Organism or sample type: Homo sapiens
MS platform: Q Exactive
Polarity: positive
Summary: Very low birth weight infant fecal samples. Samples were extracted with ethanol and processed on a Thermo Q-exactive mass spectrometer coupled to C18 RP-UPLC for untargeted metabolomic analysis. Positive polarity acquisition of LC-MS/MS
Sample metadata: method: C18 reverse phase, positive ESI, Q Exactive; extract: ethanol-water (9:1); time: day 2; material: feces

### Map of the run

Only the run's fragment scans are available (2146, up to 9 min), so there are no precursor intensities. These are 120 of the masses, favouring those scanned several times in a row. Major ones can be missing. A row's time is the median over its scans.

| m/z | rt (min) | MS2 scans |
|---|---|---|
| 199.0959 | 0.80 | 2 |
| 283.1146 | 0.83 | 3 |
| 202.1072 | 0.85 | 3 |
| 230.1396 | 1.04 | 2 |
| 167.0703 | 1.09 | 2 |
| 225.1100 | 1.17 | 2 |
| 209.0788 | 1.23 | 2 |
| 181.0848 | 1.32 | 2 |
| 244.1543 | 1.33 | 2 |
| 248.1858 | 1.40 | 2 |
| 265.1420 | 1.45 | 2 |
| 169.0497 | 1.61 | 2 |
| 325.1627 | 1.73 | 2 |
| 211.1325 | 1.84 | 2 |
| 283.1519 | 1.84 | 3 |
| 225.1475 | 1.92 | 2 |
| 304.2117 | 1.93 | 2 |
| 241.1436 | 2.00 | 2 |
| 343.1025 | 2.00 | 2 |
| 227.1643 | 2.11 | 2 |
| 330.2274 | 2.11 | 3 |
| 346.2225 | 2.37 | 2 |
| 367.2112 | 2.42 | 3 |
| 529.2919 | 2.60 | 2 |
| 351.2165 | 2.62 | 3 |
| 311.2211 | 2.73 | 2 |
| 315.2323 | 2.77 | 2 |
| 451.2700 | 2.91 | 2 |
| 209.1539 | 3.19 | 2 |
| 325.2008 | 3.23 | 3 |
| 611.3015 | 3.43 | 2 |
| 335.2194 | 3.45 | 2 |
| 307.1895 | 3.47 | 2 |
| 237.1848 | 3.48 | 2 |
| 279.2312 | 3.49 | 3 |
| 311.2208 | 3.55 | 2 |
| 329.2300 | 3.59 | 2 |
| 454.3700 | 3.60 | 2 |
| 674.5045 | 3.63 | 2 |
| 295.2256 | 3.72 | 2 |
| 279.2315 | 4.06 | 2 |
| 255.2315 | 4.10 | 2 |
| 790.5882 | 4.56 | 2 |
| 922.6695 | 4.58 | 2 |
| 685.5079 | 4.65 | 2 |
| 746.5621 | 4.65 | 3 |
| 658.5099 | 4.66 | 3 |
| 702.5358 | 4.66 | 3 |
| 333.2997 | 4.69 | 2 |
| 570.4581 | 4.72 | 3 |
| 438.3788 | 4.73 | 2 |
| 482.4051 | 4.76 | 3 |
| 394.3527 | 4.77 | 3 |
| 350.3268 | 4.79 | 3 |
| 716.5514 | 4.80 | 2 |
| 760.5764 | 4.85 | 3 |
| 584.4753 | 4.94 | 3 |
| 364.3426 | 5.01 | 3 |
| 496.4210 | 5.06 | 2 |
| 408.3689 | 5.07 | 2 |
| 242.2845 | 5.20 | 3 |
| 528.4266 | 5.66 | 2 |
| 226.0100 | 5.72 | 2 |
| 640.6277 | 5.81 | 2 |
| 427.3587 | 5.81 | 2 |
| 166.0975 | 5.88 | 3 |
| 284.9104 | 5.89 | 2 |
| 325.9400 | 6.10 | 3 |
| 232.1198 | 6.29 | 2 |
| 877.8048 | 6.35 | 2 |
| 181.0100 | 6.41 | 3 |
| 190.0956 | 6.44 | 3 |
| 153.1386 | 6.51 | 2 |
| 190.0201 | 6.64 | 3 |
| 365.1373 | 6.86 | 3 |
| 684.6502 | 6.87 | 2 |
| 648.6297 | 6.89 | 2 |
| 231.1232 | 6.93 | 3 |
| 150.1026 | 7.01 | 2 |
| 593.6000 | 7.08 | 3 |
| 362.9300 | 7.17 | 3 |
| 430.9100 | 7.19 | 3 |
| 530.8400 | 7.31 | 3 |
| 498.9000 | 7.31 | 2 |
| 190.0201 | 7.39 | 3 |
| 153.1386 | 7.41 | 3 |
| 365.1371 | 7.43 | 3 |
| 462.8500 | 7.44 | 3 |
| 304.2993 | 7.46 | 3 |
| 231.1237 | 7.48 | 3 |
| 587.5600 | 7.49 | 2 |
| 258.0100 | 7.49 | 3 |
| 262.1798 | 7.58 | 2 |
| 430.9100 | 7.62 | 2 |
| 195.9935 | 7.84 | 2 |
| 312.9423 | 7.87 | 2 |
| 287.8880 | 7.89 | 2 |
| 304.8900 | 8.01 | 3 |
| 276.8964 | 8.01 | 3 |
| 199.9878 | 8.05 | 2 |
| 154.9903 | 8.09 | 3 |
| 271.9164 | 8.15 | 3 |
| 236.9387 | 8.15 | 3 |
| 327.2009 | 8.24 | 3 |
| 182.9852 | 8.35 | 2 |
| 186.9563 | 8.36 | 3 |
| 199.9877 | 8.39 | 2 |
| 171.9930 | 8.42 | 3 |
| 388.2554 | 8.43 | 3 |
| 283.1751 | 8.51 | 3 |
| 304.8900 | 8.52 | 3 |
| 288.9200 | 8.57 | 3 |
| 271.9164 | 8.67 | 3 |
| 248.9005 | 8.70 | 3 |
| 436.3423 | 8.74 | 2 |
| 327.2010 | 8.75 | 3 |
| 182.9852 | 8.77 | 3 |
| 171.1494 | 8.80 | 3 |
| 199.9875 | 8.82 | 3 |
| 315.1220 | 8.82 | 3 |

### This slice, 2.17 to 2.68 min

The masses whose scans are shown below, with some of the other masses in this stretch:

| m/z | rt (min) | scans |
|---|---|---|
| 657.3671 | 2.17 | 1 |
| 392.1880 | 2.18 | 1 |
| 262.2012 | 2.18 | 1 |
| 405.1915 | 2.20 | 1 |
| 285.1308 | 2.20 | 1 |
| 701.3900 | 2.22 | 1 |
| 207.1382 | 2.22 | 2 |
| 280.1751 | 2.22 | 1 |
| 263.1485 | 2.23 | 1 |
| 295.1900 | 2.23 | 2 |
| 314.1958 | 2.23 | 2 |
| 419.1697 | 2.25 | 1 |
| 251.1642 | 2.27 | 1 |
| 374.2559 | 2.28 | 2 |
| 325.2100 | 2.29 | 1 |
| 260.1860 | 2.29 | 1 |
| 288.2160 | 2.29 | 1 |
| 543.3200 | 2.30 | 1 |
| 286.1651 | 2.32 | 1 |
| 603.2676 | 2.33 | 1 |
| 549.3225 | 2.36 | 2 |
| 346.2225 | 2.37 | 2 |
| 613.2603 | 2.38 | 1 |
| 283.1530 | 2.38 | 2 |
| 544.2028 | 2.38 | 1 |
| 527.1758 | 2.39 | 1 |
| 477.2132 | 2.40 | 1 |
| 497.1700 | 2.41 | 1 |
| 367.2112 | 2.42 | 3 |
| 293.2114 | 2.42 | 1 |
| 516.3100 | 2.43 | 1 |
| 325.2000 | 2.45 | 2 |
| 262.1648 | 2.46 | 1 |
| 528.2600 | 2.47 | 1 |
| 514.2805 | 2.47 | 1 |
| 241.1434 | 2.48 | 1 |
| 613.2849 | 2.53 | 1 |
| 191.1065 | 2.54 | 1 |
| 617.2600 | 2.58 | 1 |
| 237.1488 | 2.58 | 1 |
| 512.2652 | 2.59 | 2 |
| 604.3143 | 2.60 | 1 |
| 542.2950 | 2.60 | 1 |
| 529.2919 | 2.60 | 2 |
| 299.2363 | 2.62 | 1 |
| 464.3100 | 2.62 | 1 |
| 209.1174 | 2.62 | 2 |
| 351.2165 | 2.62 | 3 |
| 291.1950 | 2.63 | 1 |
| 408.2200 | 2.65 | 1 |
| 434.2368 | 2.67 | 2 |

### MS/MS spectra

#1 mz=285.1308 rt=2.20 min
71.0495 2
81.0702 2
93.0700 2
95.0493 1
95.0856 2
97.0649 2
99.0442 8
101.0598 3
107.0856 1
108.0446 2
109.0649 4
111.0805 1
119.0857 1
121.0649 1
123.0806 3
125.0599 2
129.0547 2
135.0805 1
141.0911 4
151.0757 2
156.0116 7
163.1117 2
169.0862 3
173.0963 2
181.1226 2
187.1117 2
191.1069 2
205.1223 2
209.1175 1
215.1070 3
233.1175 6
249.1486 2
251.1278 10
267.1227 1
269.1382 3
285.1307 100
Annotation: Composition C12H22NaO6+; not identified further. This ion alone may not settle the call. Estimated probability 0.98.
Peak formulas, by exact mass: 71.0495 C4H7O+ | 81.0702 C6H9+ | 93.0700 C7H9+ | 95.0493 C6H7O+ | 95.0856 C7H11+ (loss of C5H11NaO6) | 97.0649 C6H9O+ (loss of C6H13NaO5) | 99.0442 C5H7O2+ (loss of C7H15NaO4) | 101.0598 C5H9O2+ (loss of C7H13NaO4) | 107.0856 C8H11+ | 109.0649 C7H9O+ | 111.0805 C7H11O+ (loss of C5H11NaO5) | 119.0857 C9H11+ | 121.0649 C8H9O+ | 123.0806 C8H11O+ | 125.0599 C7H9O2+ | 129.0547 C6H9O3+ (loss of C6H13NaO3) | 135.0805 C9H11O+ | 141.0911 C8H13O2+ (loss of C4H9NaO4) | 151.0757 C9H11O2+ | 163.1117 C11H15O+ | 169.0862 C9H13O3+ | 181.1226 C11H17O2+ | 191.1069 C12H15O2+ | 209.1175 C12H17O3+ | 285.1307 precursor

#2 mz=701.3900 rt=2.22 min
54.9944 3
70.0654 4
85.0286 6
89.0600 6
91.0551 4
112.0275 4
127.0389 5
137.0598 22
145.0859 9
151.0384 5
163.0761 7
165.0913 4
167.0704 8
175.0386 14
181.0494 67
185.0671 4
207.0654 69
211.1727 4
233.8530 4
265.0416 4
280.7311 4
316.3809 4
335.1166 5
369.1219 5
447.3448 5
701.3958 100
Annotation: Likely HO-PEG15-OH, OCCOCCOCCOCCOCCOCCOCCOCCOCCOCCOCCOCCOCCOCCOCCO (C30H62O16, [M+Na]+). Estimated probability 0.78. Class: Organooxygen compounds. This ion alone may not settle the call.
Peak formulas, by exact mass: 85.0286 C4H5O2+ | 89.0600 C4H9O2+ (piece *CCOCCO) | 91.0551 C7H7+ | 127.0389 C6H7O3+ | 137.0598 C8H9O2+ | 145.0859 C7H13O3+ | 151.0384 C8H7O3+ | 163.0761 C10H11O2+ | 165.0913 C10H13O2+ | 167.0704 C9H11O3+ | 175.0386 C10H7O3+ | 181.0494 C9H9O4+ | 207.0654 C11H11O4+ | 447.3448 C28H47O4+ | 701.3958 precursor

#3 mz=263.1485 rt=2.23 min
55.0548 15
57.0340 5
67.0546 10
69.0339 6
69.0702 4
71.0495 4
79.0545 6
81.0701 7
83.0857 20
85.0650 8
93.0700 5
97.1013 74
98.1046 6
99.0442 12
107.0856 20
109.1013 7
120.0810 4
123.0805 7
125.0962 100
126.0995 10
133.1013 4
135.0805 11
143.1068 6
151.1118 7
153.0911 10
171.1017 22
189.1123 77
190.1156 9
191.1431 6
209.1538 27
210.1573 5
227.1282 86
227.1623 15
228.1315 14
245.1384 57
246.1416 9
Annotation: [M+H]+ of C12H22O6. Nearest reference: MG 9:1;O2; the fit is partial. Only the carbons, unsaturation and extra oxygens of the chain are known.
Peak formulas, by exact mass: 55.0548 C4H7+ | 57.0340 C3H5O+ | 67.0546 C5H7+ (loss of C7H16O6) | 69.0339 C4H5O+ (loss of C8H18O5) | 69.0702 C5H9+ (loss of C7H14O6) | 79.0545 C6H7+ | 81.0701 C6H9+ (loss of C6H14O6) | 83.0857 C6H11+ (loss of C6H12O6) | 93.0700 C7H9+ | 97.1013 C7H13+ (loss of C5H10O6) | 107.0856 C8H11+ | 109.1013 C8H13+ (loss of C4H10O6) | 125.0962 C8H13O+ (loss of C4H10O5) | 135.0805 C9H11O+ | 143.1068 C8H15O2+ (loss of C4H8O4) | 153.0911 C9H13O2+ | 171.1017 C9H15O3+ (loss of C3H8O3) | 189.1123 C9H17O4+ (loss of C3H6O2) | 227.1282 C12H19O4+ (loss of 2 H2O) | 245.1384 C12H21O5+ (loss of H2O)

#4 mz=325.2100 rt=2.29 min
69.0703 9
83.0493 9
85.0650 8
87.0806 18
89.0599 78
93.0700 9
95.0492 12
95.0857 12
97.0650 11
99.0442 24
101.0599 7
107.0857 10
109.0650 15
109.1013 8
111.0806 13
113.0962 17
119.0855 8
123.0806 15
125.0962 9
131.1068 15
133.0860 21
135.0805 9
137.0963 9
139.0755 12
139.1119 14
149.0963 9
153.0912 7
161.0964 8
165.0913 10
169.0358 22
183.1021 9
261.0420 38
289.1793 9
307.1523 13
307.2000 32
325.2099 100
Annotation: Precursor loses H2O to 307.2000. Low-mass fragments fit 139.1119 C9H15O+, 123.0806 C8H11O+, 119.0855 C9H11+, 109.1013 C8H13+, 109.0650 C7H9O+, 107.0857 C8H11+, 101.0599 C5H9O2+, 97.0650 C6H9O+, 95.0857 C7H11+, 93.0700 C7H9+, 89.0599 C4H9O2+, 87.0806 C5H11O+, 85.0650 C5H9O+, 83.0493 C5H7O+, 69.0703 C5H9+. Commonly read as 89.0599 (polyethylene glycol unit), though other structures fit.

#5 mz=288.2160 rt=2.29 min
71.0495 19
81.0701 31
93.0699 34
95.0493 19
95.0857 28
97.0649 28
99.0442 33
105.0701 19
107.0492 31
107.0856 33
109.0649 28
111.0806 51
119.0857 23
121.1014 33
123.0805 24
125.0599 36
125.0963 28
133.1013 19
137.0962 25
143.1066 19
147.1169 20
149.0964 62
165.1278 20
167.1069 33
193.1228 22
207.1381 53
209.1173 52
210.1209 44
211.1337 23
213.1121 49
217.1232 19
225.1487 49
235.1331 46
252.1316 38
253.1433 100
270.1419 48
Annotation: Best ion formula, uncertain: C15H30NO4+. A better scan would help confirm this. Estimated probability 0.60.
Peak formulas, by exact mass: 71.0495 C4H7O+ | 81.0701 C6H9+ | 93.0699 C7H9+ | 95.0493 C6H7O+ | 95.0857 C7H11+ (loss of C8H19NO4) | 97.0649 C6H9O+ (loss of C9H21NO3) | 99.0442 C5H7O2+ (loss of C10H23NO2) | 105.0701 C8H9+ | 107.0492 C7H7O+ | 107.0856 C8H11+ | 109.0649 C7H9O+ | 111.0806 C7H11O+ (loss of C8H19NO3) | 119.0857 C9H11+ | 121.1014 C9H13+ | 123.0805 C8H11O+ | 125.0599 C7H9O2+ | 125.0963 C8H13O+ (loss of C7H17NO3) | 133.1013 C10H13+ | 137.0962 C9H13O+ | 143.1066 C8H15O2+ (loss of C7H15NO2) | 147.1169 C11H15+ | 149.0964 C10H13O+ | 193.1228 C12H17O2+ | 207.1381 C13H19O2+ | 211.1337 C12H19O3+ | 225.1487 C13H21O3+

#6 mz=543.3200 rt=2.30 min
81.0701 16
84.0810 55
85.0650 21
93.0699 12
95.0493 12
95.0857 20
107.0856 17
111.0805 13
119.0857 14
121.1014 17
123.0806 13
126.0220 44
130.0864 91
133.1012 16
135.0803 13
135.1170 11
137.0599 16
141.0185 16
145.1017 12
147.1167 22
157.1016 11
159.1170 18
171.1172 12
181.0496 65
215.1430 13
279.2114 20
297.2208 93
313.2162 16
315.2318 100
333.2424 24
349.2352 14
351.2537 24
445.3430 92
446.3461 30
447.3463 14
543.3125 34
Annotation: Precursor loses H3PO4 to 445.3430. Low-mass fragments fit 171.1172 C13H15+, 159.1170 C12H15+, 157.1016 C12H13+, 147.1167 C11H15+, 145.1017 C11H13+, 135.1170 C10H15+, 133.1012 C10H13+, 121.1014 C9H13+, 119.0857 C9H11+, 107.0856 C8H11+, 95.0857 C7H11+, 95.0493 C6H7O+, 93.0699 C7H9+, 85.0650 C5H9O+, 84.0810 C5H10N+, 81.0701 C6H9+. Commonly read as 84.0810 (lysine or pipecolate immonium), though other structures fit. Candidate ion formulas, none certain: C27H48N2O7P+ 0.24.

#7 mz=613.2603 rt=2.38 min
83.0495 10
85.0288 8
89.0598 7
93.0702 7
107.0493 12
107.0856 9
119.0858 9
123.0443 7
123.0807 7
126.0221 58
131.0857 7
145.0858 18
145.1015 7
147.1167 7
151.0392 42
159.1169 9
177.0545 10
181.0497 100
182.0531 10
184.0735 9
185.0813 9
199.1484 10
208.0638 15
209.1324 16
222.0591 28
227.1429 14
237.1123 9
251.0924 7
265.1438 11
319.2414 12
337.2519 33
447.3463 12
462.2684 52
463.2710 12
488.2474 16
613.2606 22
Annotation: Best ion formula, uncertain: C28H41N2O13+. This ion alone may not settle the call. Estimated probability 0.58.
Peak formulas, by exact mass: 83.0495 C5H7O+ | 85.0288 C4H5O2+ | 89.0598 C4H9O2+ | 93.0702 C7H9+ | 107.0493 C7H7O+ | 107.0856 C8H11+ | 119.0858 C9H11+ | 123.0443 C7H7O2+ | 123.0807 C8H11O+ | 131.0857 C10H11+ | 145.0858 C7H13O3+ | 145.1015 C11H13+ | 147.1167 C11H15+ | 151.0392 C8H7O3+ | 159.1169 C12H15+ | 177.0545 C10H9O3+ | 181.0497 C9H9O4+ | 185.0813 C9H13O4+ | 199.1484 C15H19+ | 208.0638 C13H8N2O+• | 209.1324 C16H17+ | 227.1429 C16H19O+ | 237.1123 C13H17O4+ | 251.0924 C13H15O5+ | 265.1438 C15H21O4+ | 319.2414 C24H31+ | 337.2519 C24H33O+ | 488.2474 C23H38NO10+ (loss of C5H3NO3) | 613.2606 precursor

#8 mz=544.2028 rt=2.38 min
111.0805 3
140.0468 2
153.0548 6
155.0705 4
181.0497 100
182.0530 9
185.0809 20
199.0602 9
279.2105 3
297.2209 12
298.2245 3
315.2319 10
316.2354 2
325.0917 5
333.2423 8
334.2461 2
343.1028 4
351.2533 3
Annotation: [M+NH4]+ of C24H30O13; a weak lead is COc1cc(C(=O)OCC2OC(Oc3cc(OC)c(OC)c(OC)c3)C(O)C(O)C2O)cc(OC)c1O or something close to it. Estimated probability 0.53. Class: Tannins.
Ranked candidates for C24H30O13 [M+NH4]+: COc1cc(C(=O)OCC2OC(Oc3cc(OC)c(OC)c(OC)c3)C(O)C(O)C2O)cc(OC)c1O, p=38% | none of these, p=62%
Peak formulas, by exact mass: 153.0548 C8H9O3+ | 155.0705 C8H11O3+ | 181.0497 C9H9O4+ | 185.0809 C9H13O4+ | 199.0602 C9H11O5+ | 297.2209 C21H29O+ | 315.2319 C21H31O2+ | 325.0917 C15H17O8+

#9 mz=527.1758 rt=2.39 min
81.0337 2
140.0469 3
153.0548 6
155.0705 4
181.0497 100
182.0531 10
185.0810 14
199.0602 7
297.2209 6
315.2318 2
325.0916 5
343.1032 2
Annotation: Comes out with scan 8, and together they fit one molecule, C24H30O13, as [M+NH4]+ there and [M+H]+ here. [M+H]+ of C24H30O13; a weak lead is COc1cc(C(=O)OCC2OC(Oc3cc(OC)c(OC)c(OC)c3)C(O)C(O)C2O)cc(OC)c1O or something close to it. Estimated probability 0.53.
Ranked candidates for C24H30O13 [M+H]+: COc1cc(C(=O)OCC2OC(Oc3cc(OC)c(OC)c(OC)c3)C(O)C(O)C2O)cc(OC)c1O, p=12% | COc1cc(OC)c(OC2OC(COC(=O)c3cc(OC)c(O)c(OC)c3)C(O)C(O)C2O)c(OC)c1 (in silico), p=4% | none of these, p=84%
Peak formulas, by exact mass: 153.0548 C8H9O3+ | 155.0705 C8H11O3+ | 181.0497 C9H9O4+ | 185.0810 C9H13O4+ | 199.0602 C9H11O5+ | 325.0916 C15H17O8+

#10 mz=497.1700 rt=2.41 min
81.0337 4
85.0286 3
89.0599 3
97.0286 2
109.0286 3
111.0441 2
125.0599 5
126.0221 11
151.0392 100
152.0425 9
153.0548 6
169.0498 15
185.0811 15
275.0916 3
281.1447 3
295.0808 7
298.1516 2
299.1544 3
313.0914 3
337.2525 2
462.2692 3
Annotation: Low-mass fragments fit 153.0548 C8H9O3+, 125.0599 C7H9O2+.

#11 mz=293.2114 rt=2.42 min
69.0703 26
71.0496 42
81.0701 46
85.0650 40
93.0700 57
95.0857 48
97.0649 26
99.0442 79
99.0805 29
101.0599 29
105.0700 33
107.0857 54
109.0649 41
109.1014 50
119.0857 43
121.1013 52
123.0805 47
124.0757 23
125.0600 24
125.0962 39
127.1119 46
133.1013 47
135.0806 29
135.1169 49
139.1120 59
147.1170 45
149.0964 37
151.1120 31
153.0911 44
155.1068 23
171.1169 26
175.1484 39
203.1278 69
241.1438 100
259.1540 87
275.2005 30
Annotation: Composition C18H29O3+; not identified further. Estimated probability 1.00.
Peak formulas, by exact mass: 69.0703 C5H9+ | 71.0496 C4H7O+ | 81.0701 C6H9+ | 85.0650 C5H9O+ | 93.0700 C7H9+ | 95.0857 C7H11+ (loss of C11H18O3) | 97.0649 C6H9O+ (loss of C12H20O2) | 99.0442 C5H7O2+ (loss of C13H22O) | 99.0805 C6H11O+ (loss of C12H18O2) | 101.0599 C5H9O2+ (loss of C13H20O) | 105.0700 C8H9+ (loss of C10H20O3) | 107.0857 C8H11+ (loss of C10H18O3) | 109.0649 C7H9O+ (loss of C11H20O2) | 109.1014 C8H13+ (loss of C10H16O3) | 119.0857 C9H11+ (loss of C9H18O3) | 121.1013 C9H13+ (loss of C9H16O3) | 123.0805 C8H11O+ (loss of C10H18O2) | 125.0600 C7H9O2+ (loss of C11H20O) | 125.0962 C8H13O+ (loss of C10H16O2) | 127.1119 C8H15O+ (loss of C10H14O2) | 133.1013 C10H13+ (loss of C8H16O3) | 135.0806 C9H11O+ (loss of C9H18O2) | 135.1169 C10H15+ (loss of C8H14O3) | 139.1120 C9H15O+ (loss of C9H14O2) | 147.1170 C11H15+ (loss of C7H14O3) | 149.0964 C10H13O+ (loss of C8H16O2) | 151.1120 C10H15O+ (loss of C8H14O2) | 153.0911 C9H13O2+ (loss of C9H16O) | 155.1068 C9H15O2+ (loss of C9H14O) | 175.1484 C13H19+ (loss of C5H10O3) | 275.2005 C18H27O2+ (loss of H2O)

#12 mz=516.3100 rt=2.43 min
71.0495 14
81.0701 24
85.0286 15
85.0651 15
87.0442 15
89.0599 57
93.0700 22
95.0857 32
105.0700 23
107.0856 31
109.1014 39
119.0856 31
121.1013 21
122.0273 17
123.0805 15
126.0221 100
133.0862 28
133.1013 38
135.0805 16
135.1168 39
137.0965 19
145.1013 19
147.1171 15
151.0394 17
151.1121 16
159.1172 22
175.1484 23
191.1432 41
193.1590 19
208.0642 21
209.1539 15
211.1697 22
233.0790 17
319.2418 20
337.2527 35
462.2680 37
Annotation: Low-mass fragments fit 159.1172 C12H15+, 151.1121 C10H15O+, 147.1171 C11H15+, 145.1013 C11H13+, 137.0965 C9H13O+, 135.1168 C10H15+, 133.1013 C10H13+, 133.0862 C6H13O3+, 121.1013 C9H13+, 119.0856 C9H11+, 109.1014 C8H13+, 107.0856 C8H11+, 105.0700 C8H9+, 95.0857 C7H11+, 93.0700 C7H9+, 89.0599 C4H9O2+, 87.0442 C4H7O2+, 85.0651 C5H9O+, 85.0286 C4H5O2+, 81.0701 C6H9+, 71.0495 C4H7O+. Commonly read as 133.0862 (polyethylene glycol unit), 89.0599 (polyethylene glycol unit), though other structures fit. Candidate ion formulas, none certain: C26H47NO7P+ 0.46; C25H46N3O6S+ 0.12.

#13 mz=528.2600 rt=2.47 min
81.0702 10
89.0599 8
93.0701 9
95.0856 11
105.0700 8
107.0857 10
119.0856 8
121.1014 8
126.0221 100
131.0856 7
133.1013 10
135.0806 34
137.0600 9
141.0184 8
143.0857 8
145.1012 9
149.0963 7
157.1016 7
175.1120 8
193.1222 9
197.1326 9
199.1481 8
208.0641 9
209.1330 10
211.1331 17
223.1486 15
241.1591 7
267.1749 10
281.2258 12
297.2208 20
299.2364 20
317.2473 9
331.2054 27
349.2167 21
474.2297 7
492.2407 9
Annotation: Best ion formula, uncertain: C26H42NO8S+. A better scan would help confirm this. Estimated probability 0.76.
Peak formulas, by exact mass: 81.0702 C6H9+ | 89.0599 C4H9O2+ | 93.0701 C7H9+ | 95.0856 C7H11+ | 105.0700 C8H9+ | 107.0857 C8H11+ | 119.0856 C9H11+ | 121.1014 C9H13+ | 126.0221 C2H8NO3S+ | 131.0856 C10H11+ | 133.1013 C10H13+ | 135.0806 C9H11O+ | 137.0600 C8H9O2+ | 141.0184 C6H5O4+ | 143.0857 C11H11+ | 145.1012 C11H13+ | 149.0963 C10H13O+ | 157.1016 C12H13+ | 175.1120 C12H15O+ | 193.1222 C12H17O2+ | 197.1326 C15H17+ | 199.1481 C15H19+ | 208.0641 C7H14NO4S+ | 209.1330 C16H17+ | 211.1331 C12H19O3+ | 223.1486 C17H19+ | 241.1591 C17H21O+ | 267.1749 C19H23O+ | 281.2258 C21H29+ | 297.2208 C21H29O+ | 299.2364 C21H31O+ | 317.2473 C21H33O2+ | 331.2054 C24H27O+ | 349.2167 C24H29O2+ | 474.2297 C26H36NO5S+ (loss of 3 H2O) | 492.2407 C26H38NO6S+ (loss of 2 H2O)

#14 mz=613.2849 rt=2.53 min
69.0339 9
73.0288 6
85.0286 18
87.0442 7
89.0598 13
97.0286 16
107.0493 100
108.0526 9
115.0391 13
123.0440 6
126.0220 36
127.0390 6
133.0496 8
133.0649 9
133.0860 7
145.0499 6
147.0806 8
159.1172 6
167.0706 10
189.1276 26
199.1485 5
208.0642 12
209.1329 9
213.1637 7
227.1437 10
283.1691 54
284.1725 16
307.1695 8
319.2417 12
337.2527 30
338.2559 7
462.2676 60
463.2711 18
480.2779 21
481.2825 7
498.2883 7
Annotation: Ion C26H49N2O10S2+, likely [M+NH4]+ of C26H45NO10S2; structure open. Estimated probability 0.87. Class: Steroids and steroid derivatives. A better scan would help confirm this.
Peak formulas, by exact mass: 69.0339 C4H5O+ | 73.0288 C3H5O2+ | 85.0286 C4H5O2+ | 87.0442 C4H7O2+ | 89.0598 C4H9O2+ | 97.0286 C5H5O2+ | 107.0493 C7H7O+ | 115.0391 C5H7O3+ | 123.0440 C7H7O2+ | 126.0220 C2H8NO3S+ | 127.0390 C6H7O3+ | 133.0496 C5H9O4+ | 133.0649 C9H9O+ | 133.0860 C6H13O3+ | 145.0499 C6H9O4+ | 147.0806 C10H11O+ | 159.1172 C12H15+ | 167.0706 C9H11O3+ | 189.1276 C13H17O+ | 199.1485 C15H19+ | 208.0642 C7H14NO4S+ | 213.1637 C16H21+ | 227.1437 C16H19O+ | 462.2676 C22H40NO9+ (loss of C4H9NOS2) | 480.2779 C22H42NO10+ (loss of C4H7NS2)

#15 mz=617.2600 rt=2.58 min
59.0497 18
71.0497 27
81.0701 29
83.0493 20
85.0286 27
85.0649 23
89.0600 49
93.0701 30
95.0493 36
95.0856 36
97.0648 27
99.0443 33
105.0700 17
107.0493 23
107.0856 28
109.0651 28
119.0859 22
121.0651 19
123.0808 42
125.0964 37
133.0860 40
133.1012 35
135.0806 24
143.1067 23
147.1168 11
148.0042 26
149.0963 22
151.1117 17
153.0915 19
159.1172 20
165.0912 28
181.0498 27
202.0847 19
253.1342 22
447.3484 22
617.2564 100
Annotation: Best ion formula, uncertain: C30H42NaO12+. A better scan would help confirm this. Estimated probability 0.78.
Peak formulas, by exact mass: 59.0497 C3H7O+ | 71.0497 C4H7O+ | 81.0701 C6H9+ | 83.0493 C5H7O+ | 85.0286 C4H5O2+ | 85.0649 C5H9O+ | 89.0600 C4H9O2+ | 93.0701 C7H9+ | 95.0493 C6H7O+ | 95.0856 C7H11+ | 97.0648 C6H9O+ | 99.0443 C5H7O2+ | 105.0700 C8H9+ | 107.0493 C7H7O+ | 107.0856 C8H11+ | 109.0651 C7H9O+ | 119.0859 C9H11+ | 121.0651 C8H9O+ | 123.0808 C8H11O+ | 125.0964 C8H13O+ | 133.0860 C6H13O3+ | 133.1012 C10H13+ | 135.0806 C9H11O+ | 143.1067 C8H15O2+ | 147.1168 C11H15+ | 149.0963 C10H13O+ | 151.1117 C10H15O+ | 153.0915 C9H13O2+ | 159.1172 C12H15+ | 165.0912 C10H13O2+ | 181.0498 C9H9O4+ | 617.2564 precursor

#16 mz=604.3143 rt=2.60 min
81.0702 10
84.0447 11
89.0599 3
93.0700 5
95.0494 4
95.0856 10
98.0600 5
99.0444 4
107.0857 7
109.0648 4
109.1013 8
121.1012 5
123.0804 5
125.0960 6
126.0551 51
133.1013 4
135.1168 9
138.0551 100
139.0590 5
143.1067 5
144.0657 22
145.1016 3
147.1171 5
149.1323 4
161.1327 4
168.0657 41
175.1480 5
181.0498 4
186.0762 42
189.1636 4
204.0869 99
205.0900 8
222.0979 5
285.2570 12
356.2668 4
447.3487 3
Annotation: Candidate ion formulas, none certain: C29H50NO10S+ 0.55; C32H46NO10+ 0.11. Under C29H50NO10S+: fragment formulas: 285.2570 C21H33+, 222.0979 C8H16NO6+, 204.0869 C8H14NO5+, 186.0762 C8H12NO4+, 175.1480 C13H19+, 168.0657 C8H10NO3+, 161.1327 C12H17+, 149.1323 C11H17+, 147.1171 C11H15+, 144.0657 C6H10NO3+, 143.1067 C8H15O2+, 138.0551 C7H8NO2+, 135.1168 C10H15+, 133.1013 C10H13+, 126.0551 C6H8NO2+, 125.0960 C8H13O+, 123.0804 C8H11O+, 121.1012 C9H13+, 109.1013 C8H13+, 107.0857 C8H11+, 99.0444 C5H7O2+, 98.0600 C5H8NO+, 95.0856 C7H11+, 95.0494 C6H7O+, 93.0700 C7H9+, 84.0447 C4H6NO+, 81.0702 C6H9+.

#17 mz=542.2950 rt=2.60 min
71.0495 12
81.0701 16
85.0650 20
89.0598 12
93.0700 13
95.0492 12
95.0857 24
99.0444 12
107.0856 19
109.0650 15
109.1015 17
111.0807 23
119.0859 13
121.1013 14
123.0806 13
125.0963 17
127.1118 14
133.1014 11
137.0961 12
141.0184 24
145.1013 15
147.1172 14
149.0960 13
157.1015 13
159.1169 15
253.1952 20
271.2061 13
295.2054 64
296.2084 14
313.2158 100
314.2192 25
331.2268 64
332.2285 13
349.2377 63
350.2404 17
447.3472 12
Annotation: Ion C27H44NO10+, likely [M+NH4]+ of C27H40O10; structure open. Estimated probability 0.89. Class: Steroids and steroid derivatives.
Ranked candidates for C27H40O10 [M+NH4]+: CC12CC(=O)C3C(CCC4CC(O)CCC43C)C1CCC2C(=O)COC1OC(C(=O)O)C(O)C(O)C1O, p=25% | CC12CC(=O)C3C(CCC4CC(OC5OC(C(=O)O)C(O)C(O)C5O)CCC43C)C1CCC2C(=O)CO, p=15% | none of these, p=60%
Peak formulas, by exact mass: 71.0495 C4H7O+ | 81.0701 C6H9+ | 85.0650 C5H9O+ | 89.0598 C4H9O2+ | 93.0700 C7H9+ | 95.0492 C6H7O+ | 95.0857 C7H11+ | 99.0444 C5H7O2+ | 107.0856 C8H11+ | 109.0650 C7H9O+ | 109.1015 C8H13+ | 111.0807 C7H11O+ | 119.0859 C9H11+ | 121.1013 C9H13+ | 123.0806 C8H11O+ | 125.0963 C8H13O+ | 127.1118 C8H15O+ | 133.1014 C10H13+ | 137.0961 C9H13O+ | 141.0184 C6H5O4+ | 145.1013 C11H13+ | 147.1172 C11H15+ | 149.0960 C10H13O+ | 157.1015 C12H13+ | 159.1169 C12H15+ | 253.1952 C19H25+ | 271.2061 C19H27O+ | 295.2054 C21H27O+ | 313.2158 C21H29O2+ | 331.2268 C21H31O3+ | 349.2377 C21H33O4+ (loss of C6H11NO6)

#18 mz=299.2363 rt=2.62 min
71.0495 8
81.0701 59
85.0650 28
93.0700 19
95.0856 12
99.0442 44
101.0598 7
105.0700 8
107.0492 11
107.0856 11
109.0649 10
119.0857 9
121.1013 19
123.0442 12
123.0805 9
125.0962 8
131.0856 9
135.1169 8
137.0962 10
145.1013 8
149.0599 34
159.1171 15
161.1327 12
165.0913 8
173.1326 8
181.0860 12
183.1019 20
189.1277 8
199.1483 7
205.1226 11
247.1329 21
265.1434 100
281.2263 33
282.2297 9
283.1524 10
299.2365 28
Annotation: Composition C21H31O+; not identified further.

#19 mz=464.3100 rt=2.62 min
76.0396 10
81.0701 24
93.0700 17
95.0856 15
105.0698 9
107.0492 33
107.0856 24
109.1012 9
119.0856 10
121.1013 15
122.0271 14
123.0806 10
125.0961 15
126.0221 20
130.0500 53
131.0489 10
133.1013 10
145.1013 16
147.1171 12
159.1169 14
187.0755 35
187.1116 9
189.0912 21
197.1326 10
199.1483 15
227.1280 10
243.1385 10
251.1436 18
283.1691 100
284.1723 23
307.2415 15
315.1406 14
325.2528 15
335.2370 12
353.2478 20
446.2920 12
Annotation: Low-mass fragments fit 159.1169 C12H15+, 147.1171 C11H15+, 145.1013 C11H13+, 133.1013 C10H13+, 130.0500 C5H8NO3+, 121.1013 C9H13+, 119.0856 C9H11+, 109.1012 C8H13+, 107.0856 C8H11+, 105.0698 C8H9+, 95.0856 C7H11+, 93.0700 C7H9+, 81.0701 C6H9+, 76.0396 C2H6NO2+.

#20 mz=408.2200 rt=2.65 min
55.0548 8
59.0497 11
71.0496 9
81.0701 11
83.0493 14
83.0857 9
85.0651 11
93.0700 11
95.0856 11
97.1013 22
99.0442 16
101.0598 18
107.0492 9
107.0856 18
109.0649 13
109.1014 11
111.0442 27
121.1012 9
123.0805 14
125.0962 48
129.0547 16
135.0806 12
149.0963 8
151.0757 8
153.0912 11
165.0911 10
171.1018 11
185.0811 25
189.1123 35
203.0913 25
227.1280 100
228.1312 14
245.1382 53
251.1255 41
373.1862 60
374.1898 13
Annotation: Best ion formula, uncertain: C18H34NO9+.
Peak formulas, by exact mass: 55.0548 C4H7+ | 59.0497 C3H7O+ | 71.0496 C4H7O+ | 81.0701 C6H9+ | 83.0493 C5H7O+ | 83.0857 C6H11+ | 85.0651 C5H9O+ | 93.0700 C7H9+ | 95.0856 C7H11+ | 97.1013 C7H13+ | 99.0442 C5H7O2+ | 101.0598 C5H9O2+ | 107.0492 C7H7O+ | 107.0856 C8H11+ | 109.0649 C7H9O+ | 109.1014 C8H13+ | 111.0442 C6H7O2+ | 121.1012 C9H13+ | 123.0805 C8H11O+ | 125.0962 C8H13O+ | 129.0547 C6H9O3+ | 135.0806 C9H11O+ | 149.0963 C10H13O+ | 151.0757 C9H11O2+ | 153.0912 C9H13O2+ | 165.0911 C10H13O2+ | 171.1018 C9H15O3+ | 185.0811 C9H13O4+ | 189.1123 C9H17O4+ | 203.0913 C9H15O5+ | 227.1280 C12H19O4+ (loss of C6H15NO5) | 245.1382 C12H21O5+ (loss of C6H13NO4) | 373.1862 C18H29O8+ (loss of H2O + NH3)

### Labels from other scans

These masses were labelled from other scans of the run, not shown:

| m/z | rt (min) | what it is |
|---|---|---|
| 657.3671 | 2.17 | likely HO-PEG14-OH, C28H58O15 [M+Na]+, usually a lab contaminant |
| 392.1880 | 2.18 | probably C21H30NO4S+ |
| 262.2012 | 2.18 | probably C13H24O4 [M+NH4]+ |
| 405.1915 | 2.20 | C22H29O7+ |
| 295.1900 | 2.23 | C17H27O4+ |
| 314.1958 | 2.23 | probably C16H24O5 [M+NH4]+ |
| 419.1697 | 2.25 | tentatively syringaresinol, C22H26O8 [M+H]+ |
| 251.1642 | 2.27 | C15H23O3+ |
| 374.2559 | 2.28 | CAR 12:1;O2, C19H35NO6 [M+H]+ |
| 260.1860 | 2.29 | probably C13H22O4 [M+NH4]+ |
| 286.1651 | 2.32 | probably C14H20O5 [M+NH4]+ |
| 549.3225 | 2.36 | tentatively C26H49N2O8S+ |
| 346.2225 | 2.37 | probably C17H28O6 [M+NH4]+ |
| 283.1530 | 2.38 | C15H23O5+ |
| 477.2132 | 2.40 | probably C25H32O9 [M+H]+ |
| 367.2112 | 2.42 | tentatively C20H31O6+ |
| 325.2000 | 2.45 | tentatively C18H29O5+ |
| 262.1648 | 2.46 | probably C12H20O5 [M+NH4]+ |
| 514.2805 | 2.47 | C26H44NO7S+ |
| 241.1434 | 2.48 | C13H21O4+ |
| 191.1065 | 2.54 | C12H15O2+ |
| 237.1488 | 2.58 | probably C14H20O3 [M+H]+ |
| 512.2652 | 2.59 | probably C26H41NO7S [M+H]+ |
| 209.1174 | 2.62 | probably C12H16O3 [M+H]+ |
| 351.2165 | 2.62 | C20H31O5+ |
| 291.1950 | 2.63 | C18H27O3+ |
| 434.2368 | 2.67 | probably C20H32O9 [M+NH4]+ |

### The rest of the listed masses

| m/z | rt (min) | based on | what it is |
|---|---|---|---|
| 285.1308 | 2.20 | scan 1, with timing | probably [M+Na]+ of the molecule that gives 263.1485 (tentatively MG 9:1;O2 or an isomer) |
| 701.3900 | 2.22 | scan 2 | likely HO-PEG15-OH, C30H62O16 [M+Na]+, usually a lab contaminant |
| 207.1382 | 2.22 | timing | probably [M+H-2H2O]+ of the molecule that gives 260.1860 (C13H22O4) |
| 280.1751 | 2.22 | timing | probably [M+NH4]+ of the molecule that gives 263.1485 (tentatively MG 9:1;O2 or an isomer) |
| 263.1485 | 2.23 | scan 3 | tentatively MG 9:1;O2 or an isomer, C12H22O6 [M+H]+ |
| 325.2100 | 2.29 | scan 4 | not assigned |
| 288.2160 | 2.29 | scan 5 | tentatively C15H30NO4+ |
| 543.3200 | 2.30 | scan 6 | not assigned |
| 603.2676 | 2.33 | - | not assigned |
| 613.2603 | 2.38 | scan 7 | tentatively C28H41N2O13+ |
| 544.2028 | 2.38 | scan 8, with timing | probably [M+NH4]+ of the molecule that gives 527.1758 (C24H30O13) |
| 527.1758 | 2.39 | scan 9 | tentatively COc1cc(C(=O)OCC2OC(Oc3cc(OC)c(OC)c(OC)c3)C(O)C(O)C2O)cc(OC)c1O or an isomer, C24H30O13 [M+H]+ |
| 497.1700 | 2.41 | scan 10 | not assigned |
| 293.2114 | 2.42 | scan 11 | C18H29O3+ |
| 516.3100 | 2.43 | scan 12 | not assigned |
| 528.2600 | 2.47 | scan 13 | tentatively C26H42NO8S+ |
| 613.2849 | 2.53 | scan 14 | probably C26H45NO10S2 [M+NH4]+ |
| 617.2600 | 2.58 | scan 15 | tentatively C30H42NaO12+ |
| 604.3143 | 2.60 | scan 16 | not assigned |
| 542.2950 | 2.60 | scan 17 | probably C27H40O10 [M+NH4]+ |
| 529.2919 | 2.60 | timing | probably [M+NH4]+ of the molecule that gives 512.2652 (C26H41NO7S) |
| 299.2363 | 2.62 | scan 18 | probably C21H31O+ |
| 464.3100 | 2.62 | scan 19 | not assigned |
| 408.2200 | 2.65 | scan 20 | tentatively C18H34NO9+ |

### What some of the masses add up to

- At 2.23 min, 3 masses probably come from one molecule, tentatively MG 9:1;O2 or an isomer (C12H22O6): 263.1485 [M+H]+, 285.1308 [M+Na]+ and 280.1751 [M+NH4]+.
- At 2.29 min, 2 masses probably come from one molecule, C13H22O4: 260.1860 [M+NH4]+ and 207.1382 [M+H-2H2O]+.
- At 2.39 min, 2 masses probably come from one molecule, tentatively COc1cc(C(=O)OCC2OC(Oc3cc(OC)c(OC)c(OC)c3)C(O)C(O)C2O)cc(OC)c1O or an isomer (C24H30O13): 527.1758 [M+H]+ and 544.2028 [M+NH4]+.
- At 2.59 min, 2 masses probably come from one molecule, C26H41NO7S: 512.2652 [M+H]+ and 529.2919 [M+NH4]+.